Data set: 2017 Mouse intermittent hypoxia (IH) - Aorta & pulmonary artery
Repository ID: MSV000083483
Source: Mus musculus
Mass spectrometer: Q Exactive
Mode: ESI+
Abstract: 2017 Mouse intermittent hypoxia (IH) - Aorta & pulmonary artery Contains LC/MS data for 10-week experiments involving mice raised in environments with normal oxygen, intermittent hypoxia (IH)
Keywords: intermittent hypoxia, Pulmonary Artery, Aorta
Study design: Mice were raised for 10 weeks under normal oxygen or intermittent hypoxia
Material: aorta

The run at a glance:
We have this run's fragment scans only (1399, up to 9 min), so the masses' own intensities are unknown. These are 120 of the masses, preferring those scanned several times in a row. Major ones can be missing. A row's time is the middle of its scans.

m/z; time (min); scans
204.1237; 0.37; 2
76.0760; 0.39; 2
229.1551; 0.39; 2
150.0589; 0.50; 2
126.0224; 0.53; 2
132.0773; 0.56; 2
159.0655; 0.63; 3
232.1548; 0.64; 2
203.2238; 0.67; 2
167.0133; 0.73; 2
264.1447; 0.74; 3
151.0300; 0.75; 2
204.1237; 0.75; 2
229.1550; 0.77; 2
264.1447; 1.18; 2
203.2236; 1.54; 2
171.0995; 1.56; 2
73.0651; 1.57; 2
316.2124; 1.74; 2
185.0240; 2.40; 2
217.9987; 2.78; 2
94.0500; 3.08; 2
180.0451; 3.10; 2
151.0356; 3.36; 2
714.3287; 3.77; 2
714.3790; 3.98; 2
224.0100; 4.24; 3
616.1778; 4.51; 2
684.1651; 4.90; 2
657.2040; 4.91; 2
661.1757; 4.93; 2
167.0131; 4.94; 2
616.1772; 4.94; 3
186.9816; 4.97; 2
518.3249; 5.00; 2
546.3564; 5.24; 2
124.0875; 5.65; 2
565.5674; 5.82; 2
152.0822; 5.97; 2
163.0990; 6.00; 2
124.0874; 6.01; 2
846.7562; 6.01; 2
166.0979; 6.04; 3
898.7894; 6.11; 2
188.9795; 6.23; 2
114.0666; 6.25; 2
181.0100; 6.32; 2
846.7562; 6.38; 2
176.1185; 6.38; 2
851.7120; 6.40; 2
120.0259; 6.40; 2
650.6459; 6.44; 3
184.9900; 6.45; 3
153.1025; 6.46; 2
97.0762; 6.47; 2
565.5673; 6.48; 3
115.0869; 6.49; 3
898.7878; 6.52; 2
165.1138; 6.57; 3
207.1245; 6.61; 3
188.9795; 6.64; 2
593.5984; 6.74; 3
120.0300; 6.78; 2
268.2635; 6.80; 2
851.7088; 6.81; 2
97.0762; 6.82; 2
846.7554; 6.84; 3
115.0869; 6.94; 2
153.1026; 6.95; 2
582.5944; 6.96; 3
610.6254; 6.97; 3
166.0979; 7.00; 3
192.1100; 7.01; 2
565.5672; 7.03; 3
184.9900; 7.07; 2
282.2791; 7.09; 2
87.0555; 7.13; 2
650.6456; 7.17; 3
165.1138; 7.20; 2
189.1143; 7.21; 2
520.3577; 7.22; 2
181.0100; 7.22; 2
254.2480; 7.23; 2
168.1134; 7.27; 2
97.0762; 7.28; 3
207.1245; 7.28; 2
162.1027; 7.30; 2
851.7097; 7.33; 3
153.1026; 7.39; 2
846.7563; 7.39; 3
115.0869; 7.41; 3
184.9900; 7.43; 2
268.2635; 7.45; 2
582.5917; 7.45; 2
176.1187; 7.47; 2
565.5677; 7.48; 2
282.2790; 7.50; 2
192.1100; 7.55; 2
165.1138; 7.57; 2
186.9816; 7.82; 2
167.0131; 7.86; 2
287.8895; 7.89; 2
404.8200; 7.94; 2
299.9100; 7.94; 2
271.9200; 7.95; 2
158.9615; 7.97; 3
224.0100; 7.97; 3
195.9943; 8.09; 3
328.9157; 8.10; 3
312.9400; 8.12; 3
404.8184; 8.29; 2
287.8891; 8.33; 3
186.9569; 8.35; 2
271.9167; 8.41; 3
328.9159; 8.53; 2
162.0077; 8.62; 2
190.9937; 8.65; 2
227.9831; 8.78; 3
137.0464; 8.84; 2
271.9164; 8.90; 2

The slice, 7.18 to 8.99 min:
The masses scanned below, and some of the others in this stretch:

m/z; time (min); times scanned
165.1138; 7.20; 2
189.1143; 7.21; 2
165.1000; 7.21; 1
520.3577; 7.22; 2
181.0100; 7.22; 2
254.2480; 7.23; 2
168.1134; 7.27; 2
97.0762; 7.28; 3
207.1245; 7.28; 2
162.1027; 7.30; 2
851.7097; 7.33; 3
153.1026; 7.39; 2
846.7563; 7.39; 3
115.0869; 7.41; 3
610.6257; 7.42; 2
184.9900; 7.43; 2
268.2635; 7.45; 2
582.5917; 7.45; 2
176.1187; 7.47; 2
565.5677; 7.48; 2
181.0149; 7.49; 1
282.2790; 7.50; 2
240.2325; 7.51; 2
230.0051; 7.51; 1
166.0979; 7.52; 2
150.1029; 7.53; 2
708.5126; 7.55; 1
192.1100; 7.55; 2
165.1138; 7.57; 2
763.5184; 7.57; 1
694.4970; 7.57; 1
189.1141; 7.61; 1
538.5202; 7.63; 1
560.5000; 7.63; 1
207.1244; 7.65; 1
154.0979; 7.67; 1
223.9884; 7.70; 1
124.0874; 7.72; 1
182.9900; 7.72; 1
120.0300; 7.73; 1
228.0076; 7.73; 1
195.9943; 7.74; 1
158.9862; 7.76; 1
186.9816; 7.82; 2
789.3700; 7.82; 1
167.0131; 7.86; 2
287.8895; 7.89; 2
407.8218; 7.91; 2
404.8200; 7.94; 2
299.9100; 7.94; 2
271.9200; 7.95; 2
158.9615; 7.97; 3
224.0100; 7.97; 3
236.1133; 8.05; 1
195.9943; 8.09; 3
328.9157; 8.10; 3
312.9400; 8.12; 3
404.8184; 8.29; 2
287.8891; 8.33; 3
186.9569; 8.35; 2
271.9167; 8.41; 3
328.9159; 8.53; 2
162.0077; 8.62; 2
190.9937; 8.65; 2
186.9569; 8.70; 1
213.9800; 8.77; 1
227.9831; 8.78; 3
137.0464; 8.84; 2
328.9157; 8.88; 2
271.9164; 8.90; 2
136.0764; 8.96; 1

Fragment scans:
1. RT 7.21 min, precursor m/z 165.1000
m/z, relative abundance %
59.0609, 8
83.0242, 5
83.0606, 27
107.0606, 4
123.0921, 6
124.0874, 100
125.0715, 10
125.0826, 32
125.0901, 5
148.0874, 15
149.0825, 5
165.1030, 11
Small ions: 149.0825 C7H9N4+, 125.0826 C5H9N4+, 124.0874 C6H10N3+, 123.0921 C7H11N2+, 83.0606 C4H7N2+, 59.0609 C2H7N2+.

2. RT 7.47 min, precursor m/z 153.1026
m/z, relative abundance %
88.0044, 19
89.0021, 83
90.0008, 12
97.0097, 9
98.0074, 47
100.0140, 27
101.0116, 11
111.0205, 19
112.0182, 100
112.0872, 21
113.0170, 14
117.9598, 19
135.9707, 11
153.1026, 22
Small ions: 112.0872 C5H10N3+.

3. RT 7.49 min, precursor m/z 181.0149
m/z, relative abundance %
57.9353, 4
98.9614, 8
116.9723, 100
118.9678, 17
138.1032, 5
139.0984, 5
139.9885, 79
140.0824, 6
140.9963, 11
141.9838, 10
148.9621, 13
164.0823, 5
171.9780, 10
Likely inorganic or metal-containing ion.

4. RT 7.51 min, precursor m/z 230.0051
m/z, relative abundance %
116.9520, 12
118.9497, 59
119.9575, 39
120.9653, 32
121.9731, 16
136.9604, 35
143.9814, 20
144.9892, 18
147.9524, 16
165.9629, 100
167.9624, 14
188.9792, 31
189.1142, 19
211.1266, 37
Likely inorganic or metal-containing ion.

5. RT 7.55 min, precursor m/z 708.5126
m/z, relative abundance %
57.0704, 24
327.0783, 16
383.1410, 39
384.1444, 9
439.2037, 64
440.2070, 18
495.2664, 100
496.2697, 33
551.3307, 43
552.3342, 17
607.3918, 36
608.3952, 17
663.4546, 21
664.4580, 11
Precursor loses C2H7N to 663.4546. Small ions: 57.0704 C4H9+. Formula candidates: C44H71NO4P+ 0.16.

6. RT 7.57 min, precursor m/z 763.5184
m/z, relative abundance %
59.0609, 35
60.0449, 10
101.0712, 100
Small ions: 101.0712 C4H9N2O+, 60.0449 C2H6NO+, 59.0609 C2H7N2+.

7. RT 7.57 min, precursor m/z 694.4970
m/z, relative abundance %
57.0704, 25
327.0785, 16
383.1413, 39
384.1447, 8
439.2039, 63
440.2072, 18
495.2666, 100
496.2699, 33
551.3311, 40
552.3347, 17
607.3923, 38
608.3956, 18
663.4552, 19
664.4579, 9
Precursor loses CH5N to 663.4552. Small ions: 57.0704 C4H9+. Formula candidates: C43H69NO4P+ 0.19.

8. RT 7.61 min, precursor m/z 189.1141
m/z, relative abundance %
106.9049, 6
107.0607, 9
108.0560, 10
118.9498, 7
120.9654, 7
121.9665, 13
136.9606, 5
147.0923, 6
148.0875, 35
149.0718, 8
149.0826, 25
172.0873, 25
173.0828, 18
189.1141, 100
Tentative composition C10H13N4+. This scan alone may not settle the call.
Peak assignments:
- 107.0607 = C6H7N2+ (C4H6N2 lost)
- 108.0560 = C5H6N3+ (C5H7N lost)
- 147.0923 = C9H11N2+ (CH2N2 lost)
- 148.0875 = C8H10N3+ (C2H3N lost)
- 149.0826 = C7H9N4+ (C3H4 lost)
- 172.0873 = C10H10N3+ (NH3 lost)
- 173.0828 = C9H9N4+ (CH4 lost)
- 189.1141 = C10H13N4+ precursor

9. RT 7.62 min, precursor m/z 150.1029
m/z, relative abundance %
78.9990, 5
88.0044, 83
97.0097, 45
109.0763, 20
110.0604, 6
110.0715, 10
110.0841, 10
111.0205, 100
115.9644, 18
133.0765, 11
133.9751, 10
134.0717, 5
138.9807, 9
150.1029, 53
Tentative composition C8H12N3+. May be an in-source fragment. Much of the strong signal is not assigned to this ion.

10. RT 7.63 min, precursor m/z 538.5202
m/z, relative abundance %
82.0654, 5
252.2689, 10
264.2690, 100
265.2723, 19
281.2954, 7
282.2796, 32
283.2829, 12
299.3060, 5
[M+H]+ of Cer 18:1;O2/16:0, C34H67NO3 (rule-based lipid annotation).
Peak assignments:
- 82.0654 = C5H8N+
- 252.2689 = C17H34N+
- 264.2690 = C18H34N+
- 282.2796 = C18H36NO+

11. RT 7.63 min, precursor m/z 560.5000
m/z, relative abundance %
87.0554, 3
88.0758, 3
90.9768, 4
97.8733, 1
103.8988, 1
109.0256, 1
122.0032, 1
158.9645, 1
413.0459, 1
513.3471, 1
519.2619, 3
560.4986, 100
Appears at about the same time as scan 10, and together they fit one molecule, C34H67NO3, as [M+H]+ there and [M+Na]+ here. From this scan alone: Small ions: 88.0758 C4H10NO+, 87.0554 C3H7N2O+.

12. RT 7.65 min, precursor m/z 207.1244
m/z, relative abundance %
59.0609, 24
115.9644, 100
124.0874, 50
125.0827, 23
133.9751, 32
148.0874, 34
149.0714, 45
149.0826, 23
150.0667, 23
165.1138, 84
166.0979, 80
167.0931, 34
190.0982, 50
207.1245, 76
Composition C10H15N4O+; not identified further. This ion alone may not settle the call.
Peak assignments:
- 59.0609 = C2H7N2+
- 124.0874 = C6H10N3+ (C4H5NO lost)
- 125.0827 = C5H9N4+ (C5H6O lost)
- 148.0874 = C8H10N3+ (C2H5NO lost)
- 149.0714 = C8H9N2O+ (C2H6N2 lost)
- 149.0826 = C7H9N4+ (C3H6O lost)
- 150.0667 = C7H8N3O+ (C3H7N lost)
- 165.1138 = C8H13N4+ (C2H2O lost)
- 166.0979 = C8H12N3O+ (C2H3N lost)
- 167.0931 = C7H11N4O+ (C3H4 lost)
- 190.0982 = C10H12N3O+ (NH3 lost)
- 207.1245 = C10H15N4O+ precursor

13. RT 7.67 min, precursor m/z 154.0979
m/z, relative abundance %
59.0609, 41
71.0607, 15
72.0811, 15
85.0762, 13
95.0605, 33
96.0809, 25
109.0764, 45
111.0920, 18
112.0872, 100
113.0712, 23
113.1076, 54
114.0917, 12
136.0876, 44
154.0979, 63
C7H12N3O+; most likely C7H11N3O as [M+H]+. No structure assigned.
Structure candidates for C7H11N3O [M+H]+, most likely first:
- N-Acetylhistamine, CC(=O)NCCc1c[nH]cn1 17%
- other 83%
Peak assignments:
- 59.0609 = C2H7N2+ (C5H5NO lost)
- 71.0607 = C3H7N2+ (C4H5NO lost)
- 72.0811 = C4H10N+ (C3H2N2O lost)
- 85.0762 = C4H9N2+ (C3H3NO lost)
- 95.0605 = C5H7N2+ (C2H5NO lost)
- 96.0809 = C6H10N+ (CH2N2O lost)
- 109.0764 = C6H9N2+ (CH3NO lost)
- 111.0920 = C6H11N2+ (HNCO lost)
- 112.0872 = C5H10N3+ (C2H2O lost)
- 113.0712 = C5H9N2O+ (C2H3N lost)
- 114.0917 = C6H12NO+ (CN2 lost)
- 136.0876 = C7H10N3+ (H2O lost)
- 154.0979 = C7H12N3O+ precursor

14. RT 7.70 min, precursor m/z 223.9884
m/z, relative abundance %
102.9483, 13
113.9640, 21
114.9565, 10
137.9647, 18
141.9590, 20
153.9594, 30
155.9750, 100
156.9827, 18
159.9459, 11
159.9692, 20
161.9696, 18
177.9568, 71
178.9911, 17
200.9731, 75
Likely inorganic or metal-containing ion.

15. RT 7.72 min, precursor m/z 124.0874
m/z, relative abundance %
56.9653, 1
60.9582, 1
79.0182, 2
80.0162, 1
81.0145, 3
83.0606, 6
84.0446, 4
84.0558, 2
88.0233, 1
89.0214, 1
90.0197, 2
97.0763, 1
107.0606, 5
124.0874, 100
Composition C6H10N3+; not identified further.

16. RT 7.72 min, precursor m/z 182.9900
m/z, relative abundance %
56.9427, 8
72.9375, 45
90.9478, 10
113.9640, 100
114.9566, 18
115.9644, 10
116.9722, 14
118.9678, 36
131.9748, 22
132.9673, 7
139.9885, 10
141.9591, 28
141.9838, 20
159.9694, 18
Likely inorganic or metal-containing ion.

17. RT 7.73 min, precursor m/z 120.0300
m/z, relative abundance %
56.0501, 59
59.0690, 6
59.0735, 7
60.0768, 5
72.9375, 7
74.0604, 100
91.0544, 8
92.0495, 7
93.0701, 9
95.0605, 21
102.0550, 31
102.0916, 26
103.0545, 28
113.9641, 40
Unknown.

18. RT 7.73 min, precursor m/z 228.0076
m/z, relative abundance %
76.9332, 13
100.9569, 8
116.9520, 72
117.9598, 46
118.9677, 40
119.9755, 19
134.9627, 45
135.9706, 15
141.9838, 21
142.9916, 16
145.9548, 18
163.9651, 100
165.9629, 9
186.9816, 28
Likely inorganic or metal-containing ion.

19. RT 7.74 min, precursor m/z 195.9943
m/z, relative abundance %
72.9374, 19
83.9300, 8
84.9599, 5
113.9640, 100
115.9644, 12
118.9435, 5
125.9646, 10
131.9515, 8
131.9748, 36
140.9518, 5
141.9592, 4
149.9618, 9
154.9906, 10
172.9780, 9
Likely inorganic or metal-containing ion.

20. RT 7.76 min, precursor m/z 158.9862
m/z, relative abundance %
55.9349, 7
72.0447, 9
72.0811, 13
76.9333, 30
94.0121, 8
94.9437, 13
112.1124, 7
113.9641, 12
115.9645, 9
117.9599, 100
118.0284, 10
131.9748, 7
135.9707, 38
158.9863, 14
Reads as chromium adduct ion (CrC2H7N2O3+).

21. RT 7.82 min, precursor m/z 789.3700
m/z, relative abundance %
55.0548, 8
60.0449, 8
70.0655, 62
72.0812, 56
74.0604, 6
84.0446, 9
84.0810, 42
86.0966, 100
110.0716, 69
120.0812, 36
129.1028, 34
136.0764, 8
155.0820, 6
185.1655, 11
Small ions: 155.0820 C7H11N2O2+, 136.0764 C8H10NO+, 129.1028 C6H13N2O+, 120.0812 C8H10N+, 110.0716 C5H8N3+, 86.0966 C5H12N+, 84.0810 C5H10N+, 84.0446 C4H6NO+, 74.0604 C3H8NO+, 72.0812 C4H10N+, 70.0655 C4H8N+, 60.0449 C2H6NO+, 55.0548 C4H7+.

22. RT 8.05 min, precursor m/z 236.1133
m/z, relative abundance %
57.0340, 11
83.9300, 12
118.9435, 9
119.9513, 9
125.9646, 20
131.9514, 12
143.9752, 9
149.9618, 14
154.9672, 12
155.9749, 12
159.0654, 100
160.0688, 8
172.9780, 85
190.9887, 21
Likely triacetin, CC(=O)OCC(COC(C)=O)OC(C)=O or a close isomer (C9H14O6, [M+NH4]+). Much of the strong signal is not assigned to this ion.

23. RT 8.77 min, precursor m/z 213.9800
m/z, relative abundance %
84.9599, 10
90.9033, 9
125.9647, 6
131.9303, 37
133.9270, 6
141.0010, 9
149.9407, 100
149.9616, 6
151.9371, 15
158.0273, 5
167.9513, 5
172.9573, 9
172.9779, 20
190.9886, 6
Likely inorganic or metal-containing ion.

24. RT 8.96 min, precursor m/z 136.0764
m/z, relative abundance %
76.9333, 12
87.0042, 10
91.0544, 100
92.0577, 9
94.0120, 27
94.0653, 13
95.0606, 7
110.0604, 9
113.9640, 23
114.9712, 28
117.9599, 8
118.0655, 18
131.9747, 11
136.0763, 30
Tentative composition C8H10NO+.
Peak assignments:
- 91.0544 = C7H7+ (CH3NO lost)
- 94.0653 = C6H8N+ (C2H2O lost)
- 110.0604 = C6H8NO+ (C2H2 lost)
- 118.0655 = C8H8N+ (H2O lost)
- 136.0763 = C8H10NO+ precursor

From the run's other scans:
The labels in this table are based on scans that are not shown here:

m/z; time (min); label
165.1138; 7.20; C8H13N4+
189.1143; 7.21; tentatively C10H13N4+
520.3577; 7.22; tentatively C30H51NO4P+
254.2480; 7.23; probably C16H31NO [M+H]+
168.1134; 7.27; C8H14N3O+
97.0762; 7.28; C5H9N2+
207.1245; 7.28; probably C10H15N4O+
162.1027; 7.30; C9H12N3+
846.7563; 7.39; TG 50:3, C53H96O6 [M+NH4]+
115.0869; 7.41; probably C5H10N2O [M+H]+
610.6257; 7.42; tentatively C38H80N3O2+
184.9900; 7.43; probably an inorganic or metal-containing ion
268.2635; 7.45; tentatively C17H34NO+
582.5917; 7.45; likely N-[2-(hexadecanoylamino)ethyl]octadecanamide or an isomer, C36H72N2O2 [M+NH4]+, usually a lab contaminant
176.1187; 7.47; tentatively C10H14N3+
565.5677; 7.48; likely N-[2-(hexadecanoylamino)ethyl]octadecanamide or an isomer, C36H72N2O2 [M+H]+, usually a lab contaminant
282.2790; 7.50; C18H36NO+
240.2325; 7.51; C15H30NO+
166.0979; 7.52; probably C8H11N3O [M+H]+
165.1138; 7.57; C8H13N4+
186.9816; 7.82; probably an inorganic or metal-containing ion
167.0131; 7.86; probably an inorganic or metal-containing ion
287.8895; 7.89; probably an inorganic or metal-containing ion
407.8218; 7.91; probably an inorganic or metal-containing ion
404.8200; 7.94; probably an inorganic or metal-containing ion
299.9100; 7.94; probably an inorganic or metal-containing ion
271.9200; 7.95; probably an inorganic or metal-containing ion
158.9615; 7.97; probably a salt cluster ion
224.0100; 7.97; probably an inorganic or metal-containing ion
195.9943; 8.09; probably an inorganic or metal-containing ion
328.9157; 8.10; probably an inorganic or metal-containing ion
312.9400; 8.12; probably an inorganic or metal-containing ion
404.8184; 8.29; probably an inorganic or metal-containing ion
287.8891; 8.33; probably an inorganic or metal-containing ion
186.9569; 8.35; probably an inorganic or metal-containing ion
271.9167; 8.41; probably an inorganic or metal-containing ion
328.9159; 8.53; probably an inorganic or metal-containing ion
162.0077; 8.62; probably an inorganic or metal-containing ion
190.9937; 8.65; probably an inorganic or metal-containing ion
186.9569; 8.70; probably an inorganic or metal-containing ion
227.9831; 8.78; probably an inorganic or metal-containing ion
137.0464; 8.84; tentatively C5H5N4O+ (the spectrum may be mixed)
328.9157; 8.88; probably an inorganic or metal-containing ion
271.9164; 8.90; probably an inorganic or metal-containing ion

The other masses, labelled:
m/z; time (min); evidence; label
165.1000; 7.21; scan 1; no label
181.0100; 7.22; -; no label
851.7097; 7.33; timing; probably [M+Na]+ of the molecule that gives 846.7563 (TG 50:3)
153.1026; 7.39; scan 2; no label
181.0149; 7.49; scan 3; probably an inorganic or metal-containing ion
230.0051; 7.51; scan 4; probably an inorganic or metal-containing ion
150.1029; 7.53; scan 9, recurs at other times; tentatively C8H12N3+ (the spectrum may be mixed) (perhaps background, or a peak's tail)
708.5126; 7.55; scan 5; no label
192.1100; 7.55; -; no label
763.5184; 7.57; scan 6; no label
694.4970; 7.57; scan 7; no label
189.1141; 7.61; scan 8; tentatively C10H13N4+
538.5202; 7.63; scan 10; Cer 18:1;O2/16:0, C34H67NO3 [M+H]+
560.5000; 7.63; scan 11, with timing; probably [M+Na]+ of the molecule that gives 538.5202 (Cer 18:1;O2/16:0)
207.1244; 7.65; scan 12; probably C10H15N4O+
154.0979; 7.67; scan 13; probably C7H11N3O [M+H]+
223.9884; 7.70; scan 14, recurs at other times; probably an inorganic or metal-containing ion (perhaps background, or a peak's tail)
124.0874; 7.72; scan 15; probably C6H10N3+
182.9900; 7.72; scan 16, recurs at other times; probably an inorganic or metal-containing ion (perhaps background, or a peak's tail)
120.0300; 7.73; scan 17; no label
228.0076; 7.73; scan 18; probably an inorganic or metal-containing ion
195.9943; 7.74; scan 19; probably an inorganic or metal-containing ion
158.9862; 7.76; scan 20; probably a chromium adduct ion
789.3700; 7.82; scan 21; no label
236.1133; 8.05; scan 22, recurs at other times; likely triacetin or an isomer, C9H14O6 [M+NH4]+ (the spectrum may be mixed) (perhaps background, or a peak's tail)
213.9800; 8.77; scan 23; probably an inorganic or metal-containing ion
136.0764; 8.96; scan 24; tentatively C8H10NO+

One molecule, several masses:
- At 7.39 min, 2 masses probably come from one molecule, TG 50:3 (C53H96O6): 846.7563 [M+NH4]+ and 851.7097 [M+Na]+.
- At 7.63 min, 2 masses probably come from one molecule, Cer 18:1;O2/16:0 (C34H67NO3): 538.5202 [M+H]+ and 560.5000 [M+Na]+.